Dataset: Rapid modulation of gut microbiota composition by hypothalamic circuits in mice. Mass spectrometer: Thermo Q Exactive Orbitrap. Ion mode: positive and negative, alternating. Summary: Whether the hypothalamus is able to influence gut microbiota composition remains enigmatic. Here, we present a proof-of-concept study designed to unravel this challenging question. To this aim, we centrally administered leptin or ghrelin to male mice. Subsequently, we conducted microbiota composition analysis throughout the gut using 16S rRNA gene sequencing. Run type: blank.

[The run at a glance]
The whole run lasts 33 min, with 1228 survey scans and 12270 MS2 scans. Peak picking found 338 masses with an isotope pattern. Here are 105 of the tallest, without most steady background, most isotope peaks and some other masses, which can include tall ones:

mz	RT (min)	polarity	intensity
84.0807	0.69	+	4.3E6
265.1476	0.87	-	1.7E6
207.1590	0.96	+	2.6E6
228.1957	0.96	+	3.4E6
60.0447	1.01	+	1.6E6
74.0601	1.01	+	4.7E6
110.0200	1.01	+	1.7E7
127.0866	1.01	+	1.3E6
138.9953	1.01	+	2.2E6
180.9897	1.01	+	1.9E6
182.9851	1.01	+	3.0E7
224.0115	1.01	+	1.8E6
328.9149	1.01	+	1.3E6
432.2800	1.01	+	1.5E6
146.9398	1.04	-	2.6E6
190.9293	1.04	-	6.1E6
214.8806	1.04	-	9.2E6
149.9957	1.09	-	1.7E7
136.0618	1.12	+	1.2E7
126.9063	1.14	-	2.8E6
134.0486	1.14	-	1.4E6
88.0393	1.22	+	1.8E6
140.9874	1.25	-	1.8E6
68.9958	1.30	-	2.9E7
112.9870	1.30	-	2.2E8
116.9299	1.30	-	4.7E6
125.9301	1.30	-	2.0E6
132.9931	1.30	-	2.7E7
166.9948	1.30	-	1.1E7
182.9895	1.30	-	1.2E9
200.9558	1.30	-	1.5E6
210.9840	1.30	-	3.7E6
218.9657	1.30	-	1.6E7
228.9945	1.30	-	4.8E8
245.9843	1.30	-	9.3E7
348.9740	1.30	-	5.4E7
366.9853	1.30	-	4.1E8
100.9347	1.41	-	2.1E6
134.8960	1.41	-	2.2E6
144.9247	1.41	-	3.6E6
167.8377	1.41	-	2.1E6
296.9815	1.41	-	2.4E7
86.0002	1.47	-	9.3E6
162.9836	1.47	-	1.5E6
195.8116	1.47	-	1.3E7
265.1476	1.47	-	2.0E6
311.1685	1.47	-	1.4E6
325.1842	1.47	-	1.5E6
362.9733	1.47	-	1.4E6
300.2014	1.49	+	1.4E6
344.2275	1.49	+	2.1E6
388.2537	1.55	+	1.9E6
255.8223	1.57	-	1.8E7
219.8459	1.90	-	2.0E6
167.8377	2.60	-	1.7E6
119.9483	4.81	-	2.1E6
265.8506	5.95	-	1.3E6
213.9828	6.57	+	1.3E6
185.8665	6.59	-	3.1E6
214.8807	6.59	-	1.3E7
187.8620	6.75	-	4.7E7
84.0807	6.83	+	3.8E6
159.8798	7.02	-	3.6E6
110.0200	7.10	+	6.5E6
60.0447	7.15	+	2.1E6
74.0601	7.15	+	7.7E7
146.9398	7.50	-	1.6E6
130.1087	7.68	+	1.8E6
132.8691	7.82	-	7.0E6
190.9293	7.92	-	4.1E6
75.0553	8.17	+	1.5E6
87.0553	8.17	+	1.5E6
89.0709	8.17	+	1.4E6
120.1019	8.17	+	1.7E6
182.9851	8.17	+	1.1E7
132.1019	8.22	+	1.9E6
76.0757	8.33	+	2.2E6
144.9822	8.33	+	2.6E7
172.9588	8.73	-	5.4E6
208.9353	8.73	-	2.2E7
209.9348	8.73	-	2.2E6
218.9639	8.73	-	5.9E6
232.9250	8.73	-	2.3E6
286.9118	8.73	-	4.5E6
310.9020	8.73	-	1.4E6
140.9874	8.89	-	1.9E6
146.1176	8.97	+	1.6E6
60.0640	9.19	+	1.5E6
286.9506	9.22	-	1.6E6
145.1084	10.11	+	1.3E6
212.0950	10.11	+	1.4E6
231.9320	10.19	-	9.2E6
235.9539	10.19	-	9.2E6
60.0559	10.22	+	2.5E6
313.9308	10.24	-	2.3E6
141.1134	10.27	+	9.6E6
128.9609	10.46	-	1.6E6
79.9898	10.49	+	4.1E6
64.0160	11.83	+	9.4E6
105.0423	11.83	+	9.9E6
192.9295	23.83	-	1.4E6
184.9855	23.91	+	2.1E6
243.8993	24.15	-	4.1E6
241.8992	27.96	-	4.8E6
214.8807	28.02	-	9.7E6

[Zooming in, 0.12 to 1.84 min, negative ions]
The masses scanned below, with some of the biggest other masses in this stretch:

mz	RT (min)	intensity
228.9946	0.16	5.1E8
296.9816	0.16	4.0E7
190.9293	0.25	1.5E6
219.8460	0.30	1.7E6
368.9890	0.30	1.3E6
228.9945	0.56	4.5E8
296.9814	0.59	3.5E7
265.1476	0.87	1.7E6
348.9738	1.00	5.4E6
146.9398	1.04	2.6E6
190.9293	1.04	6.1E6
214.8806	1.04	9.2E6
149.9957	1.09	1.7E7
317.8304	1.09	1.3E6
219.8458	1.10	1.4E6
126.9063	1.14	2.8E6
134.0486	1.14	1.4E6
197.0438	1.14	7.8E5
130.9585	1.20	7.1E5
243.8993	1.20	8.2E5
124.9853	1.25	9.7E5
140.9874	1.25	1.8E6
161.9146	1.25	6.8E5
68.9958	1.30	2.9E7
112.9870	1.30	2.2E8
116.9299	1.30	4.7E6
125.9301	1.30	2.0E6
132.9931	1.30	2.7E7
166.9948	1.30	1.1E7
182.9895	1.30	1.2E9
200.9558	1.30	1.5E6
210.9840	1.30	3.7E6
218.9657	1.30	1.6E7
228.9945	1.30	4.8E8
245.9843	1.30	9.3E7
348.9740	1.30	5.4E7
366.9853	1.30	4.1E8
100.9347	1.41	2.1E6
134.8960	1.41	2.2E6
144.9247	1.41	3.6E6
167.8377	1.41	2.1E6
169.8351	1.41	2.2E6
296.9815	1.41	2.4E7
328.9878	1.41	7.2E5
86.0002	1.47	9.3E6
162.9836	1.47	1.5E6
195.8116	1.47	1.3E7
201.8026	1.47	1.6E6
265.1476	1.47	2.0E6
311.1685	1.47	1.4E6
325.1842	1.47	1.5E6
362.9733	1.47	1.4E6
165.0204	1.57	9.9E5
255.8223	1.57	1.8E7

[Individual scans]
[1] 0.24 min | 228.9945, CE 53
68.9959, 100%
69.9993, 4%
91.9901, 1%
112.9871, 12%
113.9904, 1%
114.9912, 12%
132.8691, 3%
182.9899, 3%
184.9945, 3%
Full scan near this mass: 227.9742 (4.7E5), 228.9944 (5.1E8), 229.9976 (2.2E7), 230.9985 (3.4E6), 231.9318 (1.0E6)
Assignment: Composition C4H3F6O4-; not identified further. Estimated probability 0.96. Likely class: Organooxygen compounds. A better scan would help confirm this.
Annotated peaks: 68.9959: CF3-

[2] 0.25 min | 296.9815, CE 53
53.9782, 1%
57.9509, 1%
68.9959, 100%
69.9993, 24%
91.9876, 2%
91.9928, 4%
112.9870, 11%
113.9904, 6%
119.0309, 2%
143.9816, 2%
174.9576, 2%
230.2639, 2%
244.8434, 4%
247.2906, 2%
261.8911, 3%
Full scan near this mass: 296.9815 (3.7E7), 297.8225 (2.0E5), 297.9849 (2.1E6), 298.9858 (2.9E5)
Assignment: Composition C5H4F6NaO6-; not identified further. This ion alone may not settle the call. Estimated probability 0.94.

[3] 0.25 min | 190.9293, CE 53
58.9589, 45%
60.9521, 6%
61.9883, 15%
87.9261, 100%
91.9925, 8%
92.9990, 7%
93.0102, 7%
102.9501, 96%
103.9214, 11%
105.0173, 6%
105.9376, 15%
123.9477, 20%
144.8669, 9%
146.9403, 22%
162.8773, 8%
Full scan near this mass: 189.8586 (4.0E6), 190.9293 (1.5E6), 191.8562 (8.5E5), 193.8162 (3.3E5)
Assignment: Likely inorganic or metal-containing ion. Estimated probability 0.80.

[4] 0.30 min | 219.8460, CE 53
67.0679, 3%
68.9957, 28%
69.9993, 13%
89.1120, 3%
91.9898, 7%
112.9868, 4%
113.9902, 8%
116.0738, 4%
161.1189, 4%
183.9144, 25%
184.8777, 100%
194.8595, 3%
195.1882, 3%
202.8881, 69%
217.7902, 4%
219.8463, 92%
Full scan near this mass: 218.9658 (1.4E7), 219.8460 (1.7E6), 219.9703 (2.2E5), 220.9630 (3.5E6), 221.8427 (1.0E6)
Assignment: Likely inorganic or metal-containing ion. Estimated probability 0.80.

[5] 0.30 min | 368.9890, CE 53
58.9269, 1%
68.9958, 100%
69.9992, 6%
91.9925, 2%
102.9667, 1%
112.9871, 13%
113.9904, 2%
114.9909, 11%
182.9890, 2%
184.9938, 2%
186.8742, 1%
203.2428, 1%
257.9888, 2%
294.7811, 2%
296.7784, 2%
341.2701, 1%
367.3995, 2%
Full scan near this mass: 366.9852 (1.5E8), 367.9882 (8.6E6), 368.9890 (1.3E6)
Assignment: Tentative formulas, best first: C15H5ClF3N2O4- 0.15.

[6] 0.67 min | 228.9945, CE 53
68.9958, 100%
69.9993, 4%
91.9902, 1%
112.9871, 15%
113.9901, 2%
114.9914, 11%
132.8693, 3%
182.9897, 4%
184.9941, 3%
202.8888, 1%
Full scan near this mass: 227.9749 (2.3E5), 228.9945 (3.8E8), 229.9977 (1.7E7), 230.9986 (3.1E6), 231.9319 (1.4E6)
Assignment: Composition C4H3F6O4-; not identified further. Estimated probability 0.96. Likely class: Organooxygen compounds. A better scan would help confirm this.
Annotated peaks: 68.9958: CF3-

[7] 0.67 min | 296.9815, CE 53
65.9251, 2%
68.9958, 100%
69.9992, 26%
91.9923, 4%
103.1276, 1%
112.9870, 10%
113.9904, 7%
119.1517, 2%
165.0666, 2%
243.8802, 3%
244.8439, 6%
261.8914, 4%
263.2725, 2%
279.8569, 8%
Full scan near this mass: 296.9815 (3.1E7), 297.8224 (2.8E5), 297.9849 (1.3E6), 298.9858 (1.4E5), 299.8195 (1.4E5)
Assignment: Composition C5H4F6NaO6-; not identified further. This ion alone may not settle the call. Estimated probability 0.94.

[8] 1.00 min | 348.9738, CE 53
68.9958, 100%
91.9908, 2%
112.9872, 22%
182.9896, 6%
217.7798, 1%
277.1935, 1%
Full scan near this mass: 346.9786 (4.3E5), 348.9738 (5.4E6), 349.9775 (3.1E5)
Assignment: Tentative formulas, best first: C13H5ClF3O6- 0.24.

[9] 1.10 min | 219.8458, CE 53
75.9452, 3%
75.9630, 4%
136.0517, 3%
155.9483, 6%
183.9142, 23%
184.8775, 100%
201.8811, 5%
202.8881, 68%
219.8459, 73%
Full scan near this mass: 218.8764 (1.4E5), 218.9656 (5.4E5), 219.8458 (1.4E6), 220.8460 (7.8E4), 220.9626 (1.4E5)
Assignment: Likely inorganic or metal-containing ion. Estimated probability 0.80.

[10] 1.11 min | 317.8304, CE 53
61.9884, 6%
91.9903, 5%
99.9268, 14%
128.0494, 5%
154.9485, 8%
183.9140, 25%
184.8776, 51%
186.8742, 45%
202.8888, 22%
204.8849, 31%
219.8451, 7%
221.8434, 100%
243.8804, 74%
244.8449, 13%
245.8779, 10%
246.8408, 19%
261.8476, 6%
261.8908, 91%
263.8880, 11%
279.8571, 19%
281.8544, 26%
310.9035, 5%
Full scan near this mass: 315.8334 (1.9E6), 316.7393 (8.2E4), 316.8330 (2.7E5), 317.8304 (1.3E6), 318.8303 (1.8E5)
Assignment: Likely inorganic or metal-containing ion. Estimated probability 0.80.

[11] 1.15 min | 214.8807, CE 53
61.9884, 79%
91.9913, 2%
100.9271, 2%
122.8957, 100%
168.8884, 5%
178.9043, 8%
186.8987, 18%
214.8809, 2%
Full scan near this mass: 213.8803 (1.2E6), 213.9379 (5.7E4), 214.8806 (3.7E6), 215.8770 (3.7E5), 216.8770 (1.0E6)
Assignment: Likely inorganic or metal-containing ion. Estimated probability 0.80.

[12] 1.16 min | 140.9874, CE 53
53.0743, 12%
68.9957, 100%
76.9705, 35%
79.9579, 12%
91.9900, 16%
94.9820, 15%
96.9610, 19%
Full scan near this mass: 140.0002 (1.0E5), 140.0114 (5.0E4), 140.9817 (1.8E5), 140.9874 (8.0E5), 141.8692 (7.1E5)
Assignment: Mass differences fit CH2O2 to 94.9820, CH2O2 + H2O to 76.9705.

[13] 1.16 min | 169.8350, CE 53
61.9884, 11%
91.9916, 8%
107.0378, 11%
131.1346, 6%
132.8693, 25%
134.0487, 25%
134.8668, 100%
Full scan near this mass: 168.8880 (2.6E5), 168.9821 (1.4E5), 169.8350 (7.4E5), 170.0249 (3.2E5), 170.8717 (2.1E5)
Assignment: Likely inorganic or metal-containing ion. A better scan would help confirm this. Estimated probability 0.78.

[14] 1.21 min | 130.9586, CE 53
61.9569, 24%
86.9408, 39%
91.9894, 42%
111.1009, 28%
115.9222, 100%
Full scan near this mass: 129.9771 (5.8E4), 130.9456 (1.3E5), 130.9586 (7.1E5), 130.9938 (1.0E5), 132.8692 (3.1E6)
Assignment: Likely inorganic or metal-containing ion. Estimated probability 0.65.

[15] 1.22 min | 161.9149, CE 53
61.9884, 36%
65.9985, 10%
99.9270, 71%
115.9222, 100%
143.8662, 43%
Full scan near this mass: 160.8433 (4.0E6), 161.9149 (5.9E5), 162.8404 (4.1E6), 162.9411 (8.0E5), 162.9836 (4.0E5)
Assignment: Likely inorganic or metal-containing ion. Estimated probability 0.80.

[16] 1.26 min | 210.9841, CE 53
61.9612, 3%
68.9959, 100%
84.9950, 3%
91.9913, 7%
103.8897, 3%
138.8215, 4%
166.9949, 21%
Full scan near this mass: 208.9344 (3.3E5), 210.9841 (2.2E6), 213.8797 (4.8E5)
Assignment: Composition C4HF6O3-; not identified further. This ion alone may not settle the call. Estimated probability 0.94.
Annotated peaks: 166.9949: C3HF6O-; 68.9959: CF3-

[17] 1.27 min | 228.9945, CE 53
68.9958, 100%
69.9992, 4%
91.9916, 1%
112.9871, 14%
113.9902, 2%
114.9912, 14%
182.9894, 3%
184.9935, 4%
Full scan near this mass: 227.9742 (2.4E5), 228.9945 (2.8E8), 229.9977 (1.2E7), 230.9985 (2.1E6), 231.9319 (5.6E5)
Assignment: Composition C4H3F6O4-; not identified further. Estimated probability 0.97. Likely class: Organooxygen compounds. A better scan would help confirm this.
Annotated peaks: 68.9958: CF3-

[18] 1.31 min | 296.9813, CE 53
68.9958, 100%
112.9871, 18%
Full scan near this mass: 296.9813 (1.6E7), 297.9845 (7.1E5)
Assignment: Composition C5H4F6NaO6-; not identified further. This ion alone may not settle the call. Estimated probability 0.97.

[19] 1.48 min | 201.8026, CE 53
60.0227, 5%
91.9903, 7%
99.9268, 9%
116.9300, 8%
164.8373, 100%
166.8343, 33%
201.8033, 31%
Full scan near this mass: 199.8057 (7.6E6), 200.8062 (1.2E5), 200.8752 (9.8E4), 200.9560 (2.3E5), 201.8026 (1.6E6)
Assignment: Likely inorganic or metal-containing ion. Estimated probability 0.80.

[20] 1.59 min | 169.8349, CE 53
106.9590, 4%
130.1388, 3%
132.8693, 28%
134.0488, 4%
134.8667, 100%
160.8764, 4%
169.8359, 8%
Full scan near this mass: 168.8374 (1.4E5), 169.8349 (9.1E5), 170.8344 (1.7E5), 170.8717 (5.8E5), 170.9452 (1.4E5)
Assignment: Likely inorganic or metal-containing ion. A better scan would help confirm this. Estimated probability 0.78.

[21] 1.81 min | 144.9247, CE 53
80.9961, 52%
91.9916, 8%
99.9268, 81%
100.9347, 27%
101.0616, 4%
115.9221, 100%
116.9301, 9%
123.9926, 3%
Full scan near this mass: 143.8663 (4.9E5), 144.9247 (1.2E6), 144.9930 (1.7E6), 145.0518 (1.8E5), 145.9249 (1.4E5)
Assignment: Likely inorganic or metal-containing ion. Estimated probability 0.80. The spectrum may be mixed.

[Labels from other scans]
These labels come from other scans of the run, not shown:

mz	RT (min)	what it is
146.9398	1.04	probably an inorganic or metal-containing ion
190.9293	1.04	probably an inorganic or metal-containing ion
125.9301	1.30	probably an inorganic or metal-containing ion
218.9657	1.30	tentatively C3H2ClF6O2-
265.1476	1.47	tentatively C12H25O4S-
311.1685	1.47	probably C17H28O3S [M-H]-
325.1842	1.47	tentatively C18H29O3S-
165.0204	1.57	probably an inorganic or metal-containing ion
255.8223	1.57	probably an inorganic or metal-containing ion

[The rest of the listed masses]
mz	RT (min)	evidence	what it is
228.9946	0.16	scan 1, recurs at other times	probably C4H3F6O4- (perhaps background, or a peak's tail)
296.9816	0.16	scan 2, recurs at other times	probably C5H4F6NaO6- (perhaps background, or a peak's tail)
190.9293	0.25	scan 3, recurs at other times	probably an inorganic or metal-containing ion (perhaps background, or a peak's tail)
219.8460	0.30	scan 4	probably an inorganic or metal-containing ion
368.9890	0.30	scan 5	not assigned
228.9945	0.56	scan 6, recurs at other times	probably C4H3F6O4- (perhaps background, or a peak's tail)
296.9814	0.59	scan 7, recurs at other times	probably C5H4F6NaO6- (perhaps background, or a peak's tail)
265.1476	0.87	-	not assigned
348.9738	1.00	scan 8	not assigned
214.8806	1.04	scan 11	probably an inorganic or metal-containing ion
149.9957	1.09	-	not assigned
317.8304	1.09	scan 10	probably an inorganic or metal-containing ion
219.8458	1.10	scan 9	probably an inorganic or metal-containing ion
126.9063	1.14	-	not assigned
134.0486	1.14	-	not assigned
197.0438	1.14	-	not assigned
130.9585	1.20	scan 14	probably an inorganic or metal-containing ion
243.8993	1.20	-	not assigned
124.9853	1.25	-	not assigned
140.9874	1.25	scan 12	not assigned
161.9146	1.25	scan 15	probably an inorganic or metal-containing ion
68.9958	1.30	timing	probably an in-source fragment of the molecule that gives 228.9945 (C4H3F6O4-)
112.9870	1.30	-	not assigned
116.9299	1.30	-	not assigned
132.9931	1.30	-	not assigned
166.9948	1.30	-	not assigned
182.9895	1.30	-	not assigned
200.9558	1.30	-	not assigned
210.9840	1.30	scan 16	probably C4HF6O3-
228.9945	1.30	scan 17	probably C4H3F6O4-
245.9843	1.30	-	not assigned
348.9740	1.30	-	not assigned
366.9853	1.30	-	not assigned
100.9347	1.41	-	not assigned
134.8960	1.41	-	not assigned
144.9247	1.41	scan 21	probably an inorganic or metal-containing ion
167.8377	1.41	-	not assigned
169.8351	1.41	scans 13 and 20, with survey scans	probably an isotope peak of 167.8377
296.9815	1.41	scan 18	probably C5H4F6NaO6-
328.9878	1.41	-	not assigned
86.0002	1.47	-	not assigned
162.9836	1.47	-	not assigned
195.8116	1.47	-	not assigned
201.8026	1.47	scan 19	probably an inorganic or metal-containing ion
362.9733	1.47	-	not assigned